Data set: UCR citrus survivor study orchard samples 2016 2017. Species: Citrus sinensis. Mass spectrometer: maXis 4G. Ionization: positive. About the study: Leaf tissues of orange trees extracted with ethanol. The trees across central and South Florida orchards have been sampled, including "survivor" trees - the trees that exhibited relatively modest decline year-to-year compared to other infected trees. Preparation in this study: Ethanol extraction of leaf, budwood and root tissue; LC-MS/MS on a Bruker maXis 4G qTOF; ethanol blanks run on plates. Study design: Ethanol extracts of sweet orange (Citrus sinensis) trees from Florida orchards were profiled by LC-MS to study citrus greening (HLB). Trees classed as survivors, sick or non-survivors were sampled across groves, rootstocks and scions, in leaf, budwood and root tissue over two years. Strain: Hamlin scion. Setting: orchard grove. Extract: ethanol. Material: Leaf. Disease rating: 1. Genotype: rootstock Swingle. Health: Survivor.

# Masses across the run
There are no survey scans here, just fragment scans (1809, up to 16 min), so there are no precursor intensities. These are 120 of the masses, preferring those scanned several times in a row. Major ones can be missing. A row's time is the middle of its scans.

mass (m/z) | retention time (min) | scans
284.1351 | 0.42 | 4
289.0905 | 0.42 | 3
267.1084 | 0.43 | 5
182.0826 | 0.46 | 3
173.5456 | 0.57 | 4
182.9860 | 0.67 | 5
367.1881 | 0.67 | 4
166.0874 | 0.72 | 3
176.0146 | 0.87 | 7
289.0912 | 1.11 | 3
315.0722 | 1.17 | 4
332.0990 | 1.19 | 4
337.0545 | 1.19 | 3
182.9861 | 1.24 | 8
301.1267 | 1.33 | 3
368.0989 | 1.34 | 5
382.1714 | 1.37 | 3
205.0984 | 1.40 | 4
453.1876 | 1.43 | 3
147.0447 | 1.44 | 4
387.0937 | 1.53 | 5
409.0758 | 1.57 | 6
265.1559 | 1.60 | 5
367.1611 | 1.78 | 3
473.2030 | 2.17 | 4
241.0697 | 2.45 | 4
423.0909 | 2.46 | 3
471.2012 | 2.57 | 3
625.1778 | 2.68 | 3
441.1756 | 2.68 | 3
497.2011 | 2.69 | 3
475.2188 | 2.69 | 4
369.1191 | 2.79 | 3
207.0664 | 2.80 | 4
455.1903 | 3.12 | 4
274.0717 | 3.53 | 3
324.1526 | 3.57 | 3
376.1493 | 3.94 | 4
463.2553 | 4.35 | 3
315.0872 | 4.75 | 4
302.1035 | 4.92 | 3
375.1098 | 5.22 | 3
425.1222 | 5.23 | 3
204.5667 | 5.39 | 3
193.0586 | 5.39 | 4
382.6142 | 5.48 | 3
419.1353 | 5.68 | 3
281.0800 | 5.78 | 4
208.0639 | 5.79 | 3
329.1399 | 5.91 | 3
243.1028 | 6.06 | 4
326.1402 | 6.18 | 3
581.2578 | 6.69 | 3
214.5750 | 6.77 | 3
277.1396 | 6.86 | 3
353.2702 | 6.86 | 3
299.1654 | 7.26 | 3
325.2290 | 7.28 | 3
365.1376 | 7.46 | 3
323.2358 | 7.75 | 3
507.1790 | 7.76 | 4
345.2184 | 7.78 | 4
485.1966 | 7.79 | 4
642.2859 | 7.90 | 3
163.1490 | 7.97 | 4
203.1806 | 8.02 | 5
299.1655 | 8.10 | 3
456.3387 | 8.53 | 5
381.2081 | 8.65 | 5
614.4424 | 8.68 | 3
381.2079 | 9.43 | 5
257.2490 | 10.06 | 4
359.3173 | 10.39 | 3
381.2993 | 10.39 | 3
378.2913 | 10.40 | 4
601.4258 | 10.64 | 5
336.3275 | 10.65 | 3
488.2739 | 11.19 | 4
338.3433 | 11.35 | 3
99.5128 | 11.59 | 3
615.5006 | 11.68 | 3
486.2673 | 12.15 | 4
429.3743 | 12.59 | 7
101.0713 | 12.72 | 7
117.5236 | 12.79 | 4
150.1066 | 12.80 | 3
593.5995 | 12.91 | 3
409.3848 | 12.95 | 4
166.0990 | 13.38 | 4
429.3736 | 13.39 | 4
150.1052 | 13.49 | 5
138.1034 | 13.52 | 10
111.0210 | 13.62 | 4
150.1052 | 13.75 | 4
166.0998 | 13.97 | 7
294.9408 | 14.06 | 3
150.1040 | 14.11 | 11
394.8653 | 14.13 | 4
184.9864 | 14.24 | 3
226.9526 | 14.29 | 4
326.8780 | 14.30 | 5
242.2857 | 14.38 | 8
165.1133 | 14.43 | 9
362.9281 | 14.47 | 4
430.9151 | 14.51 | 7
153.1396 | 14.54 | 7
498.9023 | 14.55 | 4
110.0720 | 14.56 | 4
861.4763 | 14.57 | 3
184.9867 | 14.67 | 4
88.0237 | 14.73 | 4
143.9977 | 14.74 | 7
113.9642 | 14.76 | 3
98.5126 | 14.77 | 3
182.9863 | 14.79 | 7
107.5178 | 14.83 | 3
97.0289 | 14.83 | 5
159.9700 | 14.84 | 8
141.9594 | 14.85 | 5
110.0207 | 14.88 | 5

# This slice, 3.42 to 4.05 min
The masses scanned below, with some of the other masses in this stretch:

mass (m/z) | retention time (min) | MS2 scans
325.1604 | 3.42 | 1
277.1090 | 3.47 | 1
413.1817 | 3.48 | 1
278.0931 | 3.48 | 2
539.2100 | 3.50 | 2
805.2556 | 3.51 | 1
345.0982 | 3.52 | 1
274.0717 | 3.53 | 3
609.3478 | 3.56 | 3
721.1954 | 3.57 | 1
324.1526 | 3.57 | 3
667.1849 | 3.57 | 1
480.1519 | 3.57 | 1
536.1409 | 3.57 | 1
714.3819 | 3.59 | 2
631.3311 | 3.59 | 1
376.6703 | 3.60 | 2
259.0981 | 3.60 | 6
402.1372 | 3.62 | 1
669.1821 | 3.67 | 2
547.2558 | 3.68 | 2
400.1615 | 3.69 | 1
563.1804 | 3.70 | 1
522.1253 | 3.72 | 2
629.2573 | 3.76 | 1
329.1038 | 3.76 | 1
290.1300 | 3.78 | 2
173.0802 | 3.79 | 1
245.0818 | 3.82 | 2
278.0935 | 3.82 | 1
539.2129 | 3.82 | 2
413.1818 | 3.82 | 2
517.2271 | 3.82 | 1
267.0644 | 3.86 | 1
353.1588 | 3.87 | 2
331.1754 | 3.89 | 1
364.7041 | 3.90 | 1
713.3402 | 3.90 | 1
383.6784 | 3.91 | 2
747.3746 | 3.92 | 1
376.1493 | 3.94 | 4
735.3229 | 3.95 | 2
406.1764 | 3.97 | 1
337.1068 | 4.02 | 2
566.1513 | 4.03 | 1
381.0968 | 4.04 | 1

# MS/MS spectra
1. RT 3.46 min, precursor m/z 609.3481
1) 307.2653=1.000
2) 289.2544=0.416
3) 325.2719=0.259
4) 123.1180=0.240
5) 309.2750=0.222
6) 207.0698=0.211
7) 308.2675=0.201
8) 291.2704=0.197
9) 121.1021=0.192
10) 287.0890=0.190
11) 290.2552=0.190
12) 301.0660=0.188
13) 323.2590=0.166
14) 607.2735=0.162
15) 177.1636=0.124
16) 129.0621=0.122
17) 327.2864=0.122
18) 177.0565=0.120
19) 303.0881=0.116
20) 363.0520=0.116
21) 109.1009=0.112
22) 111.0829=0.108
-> Low-mass fragments fit 123.1180 C9H15+, 121.1021 C9H13+, 109.1009 C8H13+.

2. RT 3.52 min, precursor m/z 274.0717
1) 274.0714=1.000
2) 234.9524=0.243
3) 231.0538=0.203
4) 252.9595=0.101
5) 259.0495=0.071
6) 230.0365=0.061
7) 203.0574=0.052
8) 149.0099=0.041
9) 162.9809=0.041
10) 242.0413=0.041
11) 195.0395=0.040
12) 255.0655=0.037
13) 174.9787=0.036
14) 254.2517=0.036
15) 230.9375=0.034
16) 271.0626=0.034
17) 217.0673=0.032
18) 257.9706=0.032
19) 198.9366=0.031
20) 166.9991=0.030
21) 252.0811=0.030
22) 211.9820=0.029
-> The ion is C14H12NO5+. A better scan would help confirm this.

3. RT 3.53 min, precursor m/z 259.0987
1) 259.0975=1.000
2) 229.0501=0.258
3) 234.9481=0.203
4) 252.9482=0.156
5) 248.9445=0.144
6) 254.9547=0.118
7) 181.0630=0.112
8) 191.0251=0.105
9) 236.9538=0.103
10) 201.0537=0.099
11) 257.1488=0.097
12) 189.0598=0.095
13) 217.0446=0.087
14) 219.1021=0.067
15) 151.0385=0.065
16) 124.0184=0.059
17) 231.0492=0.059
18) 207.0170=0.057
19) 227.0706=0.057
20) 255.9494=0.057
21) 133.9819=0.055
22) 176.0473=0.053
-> The ion is C15H15O4+. A better scan would help confirm this.

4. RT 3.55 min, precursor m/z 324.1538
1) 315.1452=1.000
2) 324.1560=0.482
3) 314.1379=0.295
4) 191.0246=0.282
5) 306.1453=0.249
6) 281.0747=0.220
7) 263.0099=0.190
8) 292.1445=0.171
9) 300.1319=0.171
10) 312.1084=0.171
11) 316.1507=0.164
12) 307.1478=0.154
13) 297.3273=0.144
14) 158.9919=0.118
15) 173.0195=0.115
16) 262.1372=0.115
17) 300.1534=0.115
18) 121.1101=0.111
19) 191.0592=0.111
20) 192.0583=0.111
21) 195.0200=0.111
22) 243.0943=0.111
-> No confident match or formula.

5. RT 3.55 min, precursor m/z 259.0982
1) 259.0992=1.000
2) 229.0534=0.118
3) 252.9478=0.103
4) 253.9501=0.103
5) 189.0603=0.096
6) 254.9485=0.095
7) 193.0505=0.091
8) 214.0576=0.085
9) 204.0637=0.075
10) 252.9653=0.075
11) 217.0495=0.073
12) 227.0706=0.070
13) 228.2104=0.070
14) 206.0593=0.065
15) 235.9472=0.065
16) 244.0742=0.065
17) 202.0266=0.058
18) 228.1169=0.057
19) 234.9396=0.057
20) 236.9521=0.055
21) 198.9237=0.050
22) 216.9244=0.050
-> Precursor loses CH4O to 227.0706, C3H6 to 217.0495.

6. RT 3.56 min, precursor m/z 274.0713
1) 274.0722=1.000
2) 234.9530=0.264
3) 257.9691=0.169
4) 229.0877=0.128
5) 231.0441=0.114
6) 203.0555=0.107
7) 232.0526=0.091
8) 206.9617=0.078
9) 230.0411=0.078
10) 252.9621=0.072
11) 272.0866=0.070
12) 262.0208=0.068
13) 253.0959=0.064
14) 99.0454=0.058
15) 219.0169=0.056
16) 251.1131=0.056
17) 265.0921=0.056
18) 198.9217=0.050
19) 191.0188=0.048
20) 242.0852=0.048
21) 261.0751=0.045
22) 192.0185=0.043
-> Best ion formula, uncertain: C14H12NO5+. A better scan would help confirm this.

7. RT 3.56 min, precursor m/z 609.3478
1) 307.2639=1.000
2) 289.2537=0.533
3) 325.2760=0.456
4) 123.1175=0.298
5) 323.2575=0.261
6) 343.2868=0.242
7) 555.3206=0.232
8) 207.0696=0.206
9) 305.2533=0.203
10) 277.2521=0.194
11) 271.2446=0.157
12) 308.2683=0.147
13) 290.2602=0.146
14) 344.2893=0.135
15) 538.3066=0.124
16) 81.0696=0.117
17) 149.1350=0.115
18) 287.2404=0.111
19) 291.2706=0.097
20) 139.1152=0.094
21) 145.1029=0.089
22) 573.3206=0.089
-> Low-mass fragments fit 123.1175 C9H15+, 81.0696 C6H9+.

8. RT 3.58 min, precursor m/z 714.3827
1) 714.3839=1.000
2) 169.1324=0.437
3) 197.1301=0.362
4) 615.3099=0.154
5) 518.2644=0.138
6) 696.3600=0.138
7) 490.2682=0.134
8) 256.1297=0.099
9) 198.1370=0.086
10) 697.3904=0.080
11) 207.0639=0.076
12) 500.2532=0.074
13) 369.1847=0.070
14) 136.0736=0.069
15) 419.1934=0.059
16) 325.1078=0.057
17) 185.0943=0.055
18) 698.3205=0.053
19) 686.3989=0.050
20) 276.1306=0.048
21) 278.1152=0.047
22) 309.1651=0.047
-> Ion C35H52N7O9+, likely [M+H]+ of C35H51N7O9; structure open. Likely class: Carboxylic acids and derivatives. A better scan would help confirm this.
Structure candidates for C35H51N7O9 [M+H]+, most likely first:
19% CC(C)C1NC(=O)C2CCCN2C(=O)C(C(C)C)NC(=O)C2CCCN2C(=O)C(C(C)O)NC(=O)CNC(=O)C(Cc2ccc(O)cc2)NC1=O (in silico)
81% other
Peak assignments:
714.3839 = precursor
615.3099 = C30H43N6O8+ loss of C5H9NO
500.2532 = C25H34N5O6+
276.1306 = C9H18N5O5+
169.1324 = C9H17N2O+

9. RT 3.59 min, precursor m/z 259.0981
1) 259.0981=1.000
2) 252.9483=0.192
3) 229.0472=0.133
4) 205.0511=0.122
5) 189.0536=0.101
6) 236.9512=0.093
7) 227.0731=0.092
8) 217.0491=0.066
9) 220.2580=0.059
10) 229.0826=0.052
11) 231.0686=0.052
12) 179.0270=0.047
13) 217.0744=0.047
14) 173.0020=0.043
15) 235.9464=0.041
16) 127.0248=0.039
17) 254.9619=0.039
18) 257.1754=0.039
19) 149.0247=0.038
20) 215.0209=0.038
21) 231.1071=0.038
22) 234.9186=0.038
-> The ion is C15H15O4+. A better scan would help confirm this.

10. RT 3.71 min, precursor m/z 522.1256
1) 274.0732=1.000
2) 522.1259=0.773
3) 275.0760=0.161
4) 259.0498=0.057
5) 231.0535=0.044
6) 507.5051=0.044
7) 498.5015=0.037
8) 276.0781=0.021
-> Ranked ion formulas (unconfirmed): C15H30N3O13P2+, score 0.19.

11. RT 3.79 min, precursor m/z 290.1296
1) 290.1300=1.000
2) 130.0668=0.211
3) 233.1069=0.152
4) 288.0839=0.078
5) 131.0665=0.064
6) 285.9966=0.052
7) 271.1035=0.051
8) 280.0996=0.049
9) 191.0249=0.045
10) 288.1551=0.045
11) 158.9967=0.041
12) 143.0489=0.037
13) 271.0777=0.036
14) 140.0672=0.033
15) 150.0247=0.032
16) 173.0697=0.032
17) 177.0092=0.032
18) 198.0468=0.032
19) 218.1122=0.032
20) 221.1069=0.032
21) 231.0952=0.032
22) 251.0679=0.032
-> Best ion formula, uncertain: C18H16N3O+. A better scan would help confirm this.

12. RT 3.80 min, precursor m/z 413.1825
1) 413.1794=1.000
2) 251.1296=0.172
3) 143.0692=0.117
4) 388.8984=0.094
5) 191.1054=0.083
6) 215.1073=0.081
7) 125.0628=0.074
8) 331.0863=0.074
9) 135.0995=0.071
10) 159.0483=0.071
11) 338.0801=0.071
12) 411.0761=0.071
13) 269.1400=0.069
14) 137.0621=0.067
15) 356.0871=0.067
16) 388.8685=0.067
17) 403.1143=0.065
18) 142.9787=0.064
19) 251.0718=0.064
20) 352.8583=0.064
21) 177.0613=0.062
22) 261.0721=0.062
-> Best ion formula, uncertain: C20H29O9+. A better scan would help confirm this.

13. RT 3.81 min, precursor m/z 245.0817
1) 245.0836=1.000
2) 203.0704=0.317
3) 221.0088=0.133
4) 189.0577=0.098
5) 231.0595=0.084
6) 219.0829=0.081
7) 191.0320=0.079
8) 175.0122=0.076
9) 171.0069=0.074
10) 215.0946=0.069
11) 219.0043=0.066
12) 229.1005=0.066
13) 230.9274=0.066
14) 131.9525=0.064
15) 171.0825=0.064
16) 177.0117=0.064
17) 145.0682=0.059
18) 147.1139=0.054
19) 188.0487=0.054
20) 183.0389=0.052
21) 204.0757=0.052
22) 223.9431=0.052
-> Precursor loses C2H2O to 203.0704, C2H2O3 to 171.0825.

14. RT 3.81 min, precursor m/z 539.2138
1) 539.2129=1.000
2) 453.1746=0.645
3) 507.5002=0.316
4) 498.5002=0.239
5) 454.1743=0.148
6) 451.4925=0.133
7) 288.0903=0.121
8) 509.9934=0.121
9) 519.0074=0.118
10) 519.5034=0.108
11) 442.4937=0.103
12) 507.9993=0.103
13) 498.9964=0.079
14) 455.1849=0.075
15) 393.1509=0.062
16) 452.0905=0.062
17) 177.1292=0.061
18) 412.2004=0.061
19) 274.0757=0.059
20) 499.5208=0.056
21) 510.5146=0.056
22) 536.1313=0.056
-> Best ion formula, uncertain: C24H36NaO12+. Another ion of the same compound would help confirm this.

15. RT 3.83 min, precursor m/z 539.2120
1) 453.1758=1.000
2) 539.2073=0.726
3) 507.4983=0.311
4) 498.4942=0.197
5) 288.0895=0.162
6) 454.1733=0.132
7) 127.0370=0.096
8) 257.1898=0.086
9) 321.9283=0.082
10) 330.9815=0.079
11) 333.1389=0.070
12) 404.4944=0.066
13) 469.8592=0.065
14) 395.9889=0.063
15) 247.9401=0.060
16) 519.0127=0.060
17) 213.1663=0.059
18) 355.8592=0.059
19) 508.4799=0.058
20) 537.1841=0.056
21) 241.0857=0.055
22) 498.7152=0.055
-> Best ion formula, uncertain: C24H36NaO12+. Another ion of the same compound would help confirm this.
Peak assignments:
539.2073 = precursor
333.1389 = C11H25O11+
257.1898 = C18H25O+
241.0857 = C15H13O3+
127.0370 = C4H8NaO3+

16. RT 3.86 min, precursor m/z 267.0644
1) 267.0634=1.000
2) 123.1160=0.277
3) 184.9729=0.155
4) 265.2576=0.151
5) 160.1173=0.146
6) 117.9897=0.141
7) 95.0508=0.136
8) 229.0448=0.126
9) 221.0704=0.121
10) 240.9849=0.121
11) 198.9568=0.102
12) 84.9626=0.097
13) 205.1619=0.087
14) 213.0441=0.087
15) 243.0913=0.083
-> Best ion formula, uncertain: C14H12NaO4+. Another ion of the same compound would help confirm this. Some main peaks are unassigned, so the spectrum may be mixed.

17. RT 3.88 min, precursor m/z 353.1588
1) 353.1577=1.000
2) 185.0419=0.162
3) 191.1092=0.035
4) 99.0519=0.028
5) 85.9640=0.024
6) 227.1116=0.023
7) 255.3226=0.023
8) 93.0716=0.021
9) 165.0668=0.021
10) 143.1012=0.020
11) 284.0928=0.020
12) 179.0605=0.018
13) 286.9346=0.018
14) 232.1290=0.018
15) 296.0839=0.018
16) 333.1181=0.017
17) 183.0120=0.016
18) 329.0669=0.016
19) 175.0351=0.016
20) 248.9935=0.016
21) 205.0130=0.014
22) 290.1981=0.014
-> Best ion formula, uncertain: C16H26NaO7+. Another ion of the same compound would help confirm this.

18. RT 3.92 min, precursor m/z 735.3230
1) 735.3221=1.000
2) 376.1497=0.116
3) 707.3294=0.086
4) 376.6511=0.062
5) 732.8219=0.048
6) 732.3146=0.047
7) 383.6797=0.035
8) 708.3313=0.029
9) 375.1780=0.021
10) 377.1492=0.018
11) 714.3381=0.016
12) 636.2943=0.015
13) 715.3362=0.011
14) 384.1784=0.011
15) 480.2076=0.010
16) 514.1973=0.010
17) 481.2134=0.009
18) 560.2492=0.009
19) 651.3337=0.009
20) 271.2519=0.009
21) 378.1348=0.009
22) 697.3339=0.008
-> [M+Na]+ of C37H44N8O7; a weak lead is Citrusin II, CC1NC(=O)C2CCCN2C(=O)CNC(=O)CNC(=O)C(Cc2c[nH]c3ccccc23)NC(=O)C(Cc2ccccc2)NC(=O)C2CCCN2C1=O or something close to it.
Peak assignments:
735.3221 = precursor
707.3294 = C36H44N8NaO6+ loss of CO

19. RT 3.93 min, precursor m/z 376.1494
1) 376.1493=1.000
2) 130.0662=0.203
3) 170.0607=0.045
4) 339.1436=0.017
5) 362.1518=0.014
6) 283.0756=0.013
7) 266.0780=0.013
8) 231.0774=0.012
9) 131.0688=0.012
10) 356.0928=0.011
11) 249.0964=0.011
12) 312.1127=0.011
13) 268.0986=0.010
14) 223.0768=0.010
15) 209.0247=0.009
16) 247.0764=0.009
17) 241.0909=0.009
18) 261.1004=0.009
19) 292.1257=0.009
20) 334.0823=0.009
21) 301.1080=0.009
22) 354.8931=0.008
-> Ion C18H22N3O6+, likely [M+H]+ of C18H21N3O6; structure open. A better scan would help confirm this.
Structure candidates for C18H21N3O6 [M+H]+, most likely first:
8% CC(NC(=O)CCC(NC(=O)Cc1c[nH]c2ccccc12)C(=O)O)C(=O)O (in silico)
3% CCOC(=O)C(NC(=O)C(Cc1c[nH]c2ccccc12)=NO)C(=O)OCC
89% other
Peak assignments:
376.1493 = precursor
301.1080 = C17H17O5+ loss of CH5N3O
268.0986 = C16H14NO3+
266.0780 = C11H12N3O5+
261.1004 = C17H13N2O+
247.0764 = C17H11O2+
231.0774 = C12H11N2O3+
223.0768 = C15H11O2+
170.0607 = C11H8NO+
130.0662 = C9H8N+

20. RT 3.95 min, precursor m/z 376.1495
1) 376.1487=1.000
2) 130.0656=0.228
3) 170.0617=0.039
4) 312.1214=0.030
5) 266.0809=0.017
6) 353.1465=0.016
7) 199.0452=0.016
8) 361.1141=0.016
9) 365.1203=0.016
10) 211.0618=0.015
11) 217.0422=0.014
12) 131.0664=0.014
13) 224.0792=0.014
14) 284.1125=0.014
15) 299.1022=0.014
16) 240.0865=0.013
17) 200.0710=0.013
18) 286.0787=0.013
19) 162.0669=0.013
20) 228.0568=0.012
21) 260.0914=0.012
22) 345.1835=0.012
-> Ion C18H22N3O6+, likely [M+H]+ of C18H21N3O6; structure open. A better scan would help confirm this.
Structure candidates for C18H21N3O6 [M+H]+, most likely first:
8% CC(NC(=O)CCC(NC(=O)Cc1c[nH]c2ccccc12)C(=O)O)C(=O)O (in silico)
3% CCOC(=O)C(NC(=O)C(Cc1c[nH]c2ccccc12)=NO)C(=O)OCC
89% other
Peak assignments:
376.1487 = precursor
299.1022 = C16H15N2O4+ loss of C2H7NO2
284.1125 = C13H18NO6+ loss of C5H4N2
266.0809 = C16H12NO3+
260.0914 = C14H14NO4+
240.0865 = C11H14NO5+
200.0710 = C12H10NO2+
162.0669 = C8H8N3O+
130.0656 = C9H8N+

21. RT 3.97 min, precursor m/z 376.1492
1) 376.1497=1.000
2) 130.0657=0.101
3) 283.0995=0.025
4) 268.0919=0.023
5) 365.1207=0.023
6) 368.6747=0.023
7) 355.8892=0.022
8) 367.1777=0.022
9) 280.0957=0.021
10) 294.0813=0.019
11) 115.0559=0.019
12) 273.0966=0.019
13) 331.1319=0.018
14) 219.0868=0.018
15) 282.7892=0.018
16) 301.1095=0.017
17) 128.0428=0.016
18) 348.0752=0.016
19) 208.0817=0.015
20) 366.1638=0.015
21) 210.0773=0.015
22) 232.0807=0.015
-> Best ion formula, uncertain: C18H22N3O6+. A better scan would help confirm this.

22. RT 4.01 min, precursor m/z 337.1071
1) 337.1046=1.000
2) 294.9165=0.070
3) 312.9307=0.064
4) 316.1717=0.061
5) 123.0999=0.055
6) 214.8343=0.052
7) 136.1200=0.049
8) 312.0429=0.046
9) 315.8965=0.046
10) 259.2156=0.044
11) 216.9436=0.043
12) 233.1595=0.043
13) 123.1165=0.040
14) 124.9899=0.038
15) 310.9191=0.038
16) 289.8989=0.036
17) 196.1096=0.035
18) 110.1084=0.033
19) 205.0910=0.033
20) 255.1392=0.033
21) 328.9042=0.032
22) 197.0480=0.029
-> Best ion formula, uncertain: C20H17O5+. Another ion of the same compound would help confirm this.

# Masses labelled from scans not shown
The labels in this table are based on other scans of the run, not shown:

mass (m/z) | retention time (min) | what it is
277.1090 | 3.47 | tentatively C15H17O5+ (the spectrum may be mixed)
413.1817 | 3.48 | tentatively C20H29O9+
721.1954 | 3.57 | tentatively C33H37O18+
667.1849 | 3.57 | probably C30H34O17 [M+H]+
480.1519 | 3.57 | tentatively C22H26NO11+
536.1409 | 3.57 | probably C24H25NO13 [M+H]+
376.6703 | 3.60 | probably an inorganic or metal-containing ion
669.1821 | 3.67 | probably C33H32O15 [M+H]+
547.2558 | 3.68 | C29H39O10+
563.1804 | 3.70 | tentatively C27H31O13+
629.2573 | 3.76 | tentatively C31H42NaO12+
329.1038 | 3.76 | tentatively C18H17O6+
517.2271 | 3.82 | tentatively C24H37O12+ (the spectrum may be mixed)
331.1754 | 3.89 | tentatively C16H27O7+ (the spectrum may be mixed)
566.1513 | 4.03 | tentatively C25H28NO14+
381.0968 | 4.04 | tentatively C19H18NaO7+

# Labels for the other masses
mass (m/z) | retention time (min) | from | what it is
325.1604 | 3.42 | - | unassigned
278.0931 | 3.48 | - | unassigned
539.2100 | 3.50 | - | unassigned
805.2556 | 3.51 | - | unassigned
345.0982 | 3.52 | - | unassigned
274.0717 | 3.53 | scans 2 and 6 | probably C14H12NO5+
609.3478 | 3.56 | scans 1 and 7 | unassigned
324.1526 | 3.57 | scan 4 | unassigned
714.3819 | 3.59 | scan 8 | probably C35H51N7O9 [M+H]+
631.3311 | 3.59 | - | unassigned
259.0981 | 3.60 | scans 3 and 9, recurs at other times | probably C15H15O4+ (perhaps background, or a peak's tail)
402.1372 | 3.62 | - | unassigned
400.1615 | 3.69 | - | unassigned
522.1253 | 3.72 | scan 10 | unassigned
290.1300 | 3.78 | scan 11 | tentatively C18H16N3O+
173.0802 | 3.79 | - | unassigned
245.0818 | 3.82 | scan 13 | unassigned
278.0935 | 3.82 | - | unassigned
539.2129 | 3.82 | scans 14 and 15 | tentatively C24H36NaO12+
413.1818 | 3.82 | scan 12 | tentatively C20H29O9+
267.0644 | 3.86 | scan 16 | tentatively C14H12NaO4+ (the spectrum may be mixed)
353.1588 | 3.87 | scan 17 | tentatively C16H26NaO7+
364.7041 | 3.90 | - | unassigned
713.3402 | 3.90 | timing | probably [M+H]+ of the molecule that gives 735.3229 (tentatively Citrusin II or an isomer)
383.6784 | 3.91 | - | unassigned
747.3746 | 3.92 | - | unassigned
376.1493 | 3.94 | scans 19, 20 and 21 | probably C18H21N3O6 [M+H]+
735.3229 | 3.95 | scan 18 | tentatively Citrusin II or an isomer, C37H44N8O7 [M+Na]+
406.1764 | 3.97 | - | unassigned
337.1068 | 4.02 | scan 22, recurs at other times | tentatively C20H17O5+ (perhaps background, or a peak's tail)

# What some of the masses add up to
- At 3.95 min, 2 masses probably come from one molecule, tentatively Citrusin II or an isomer (C37H44N8O7): 735.3229 [M+Na]+ and 713.3402 [M+H]+.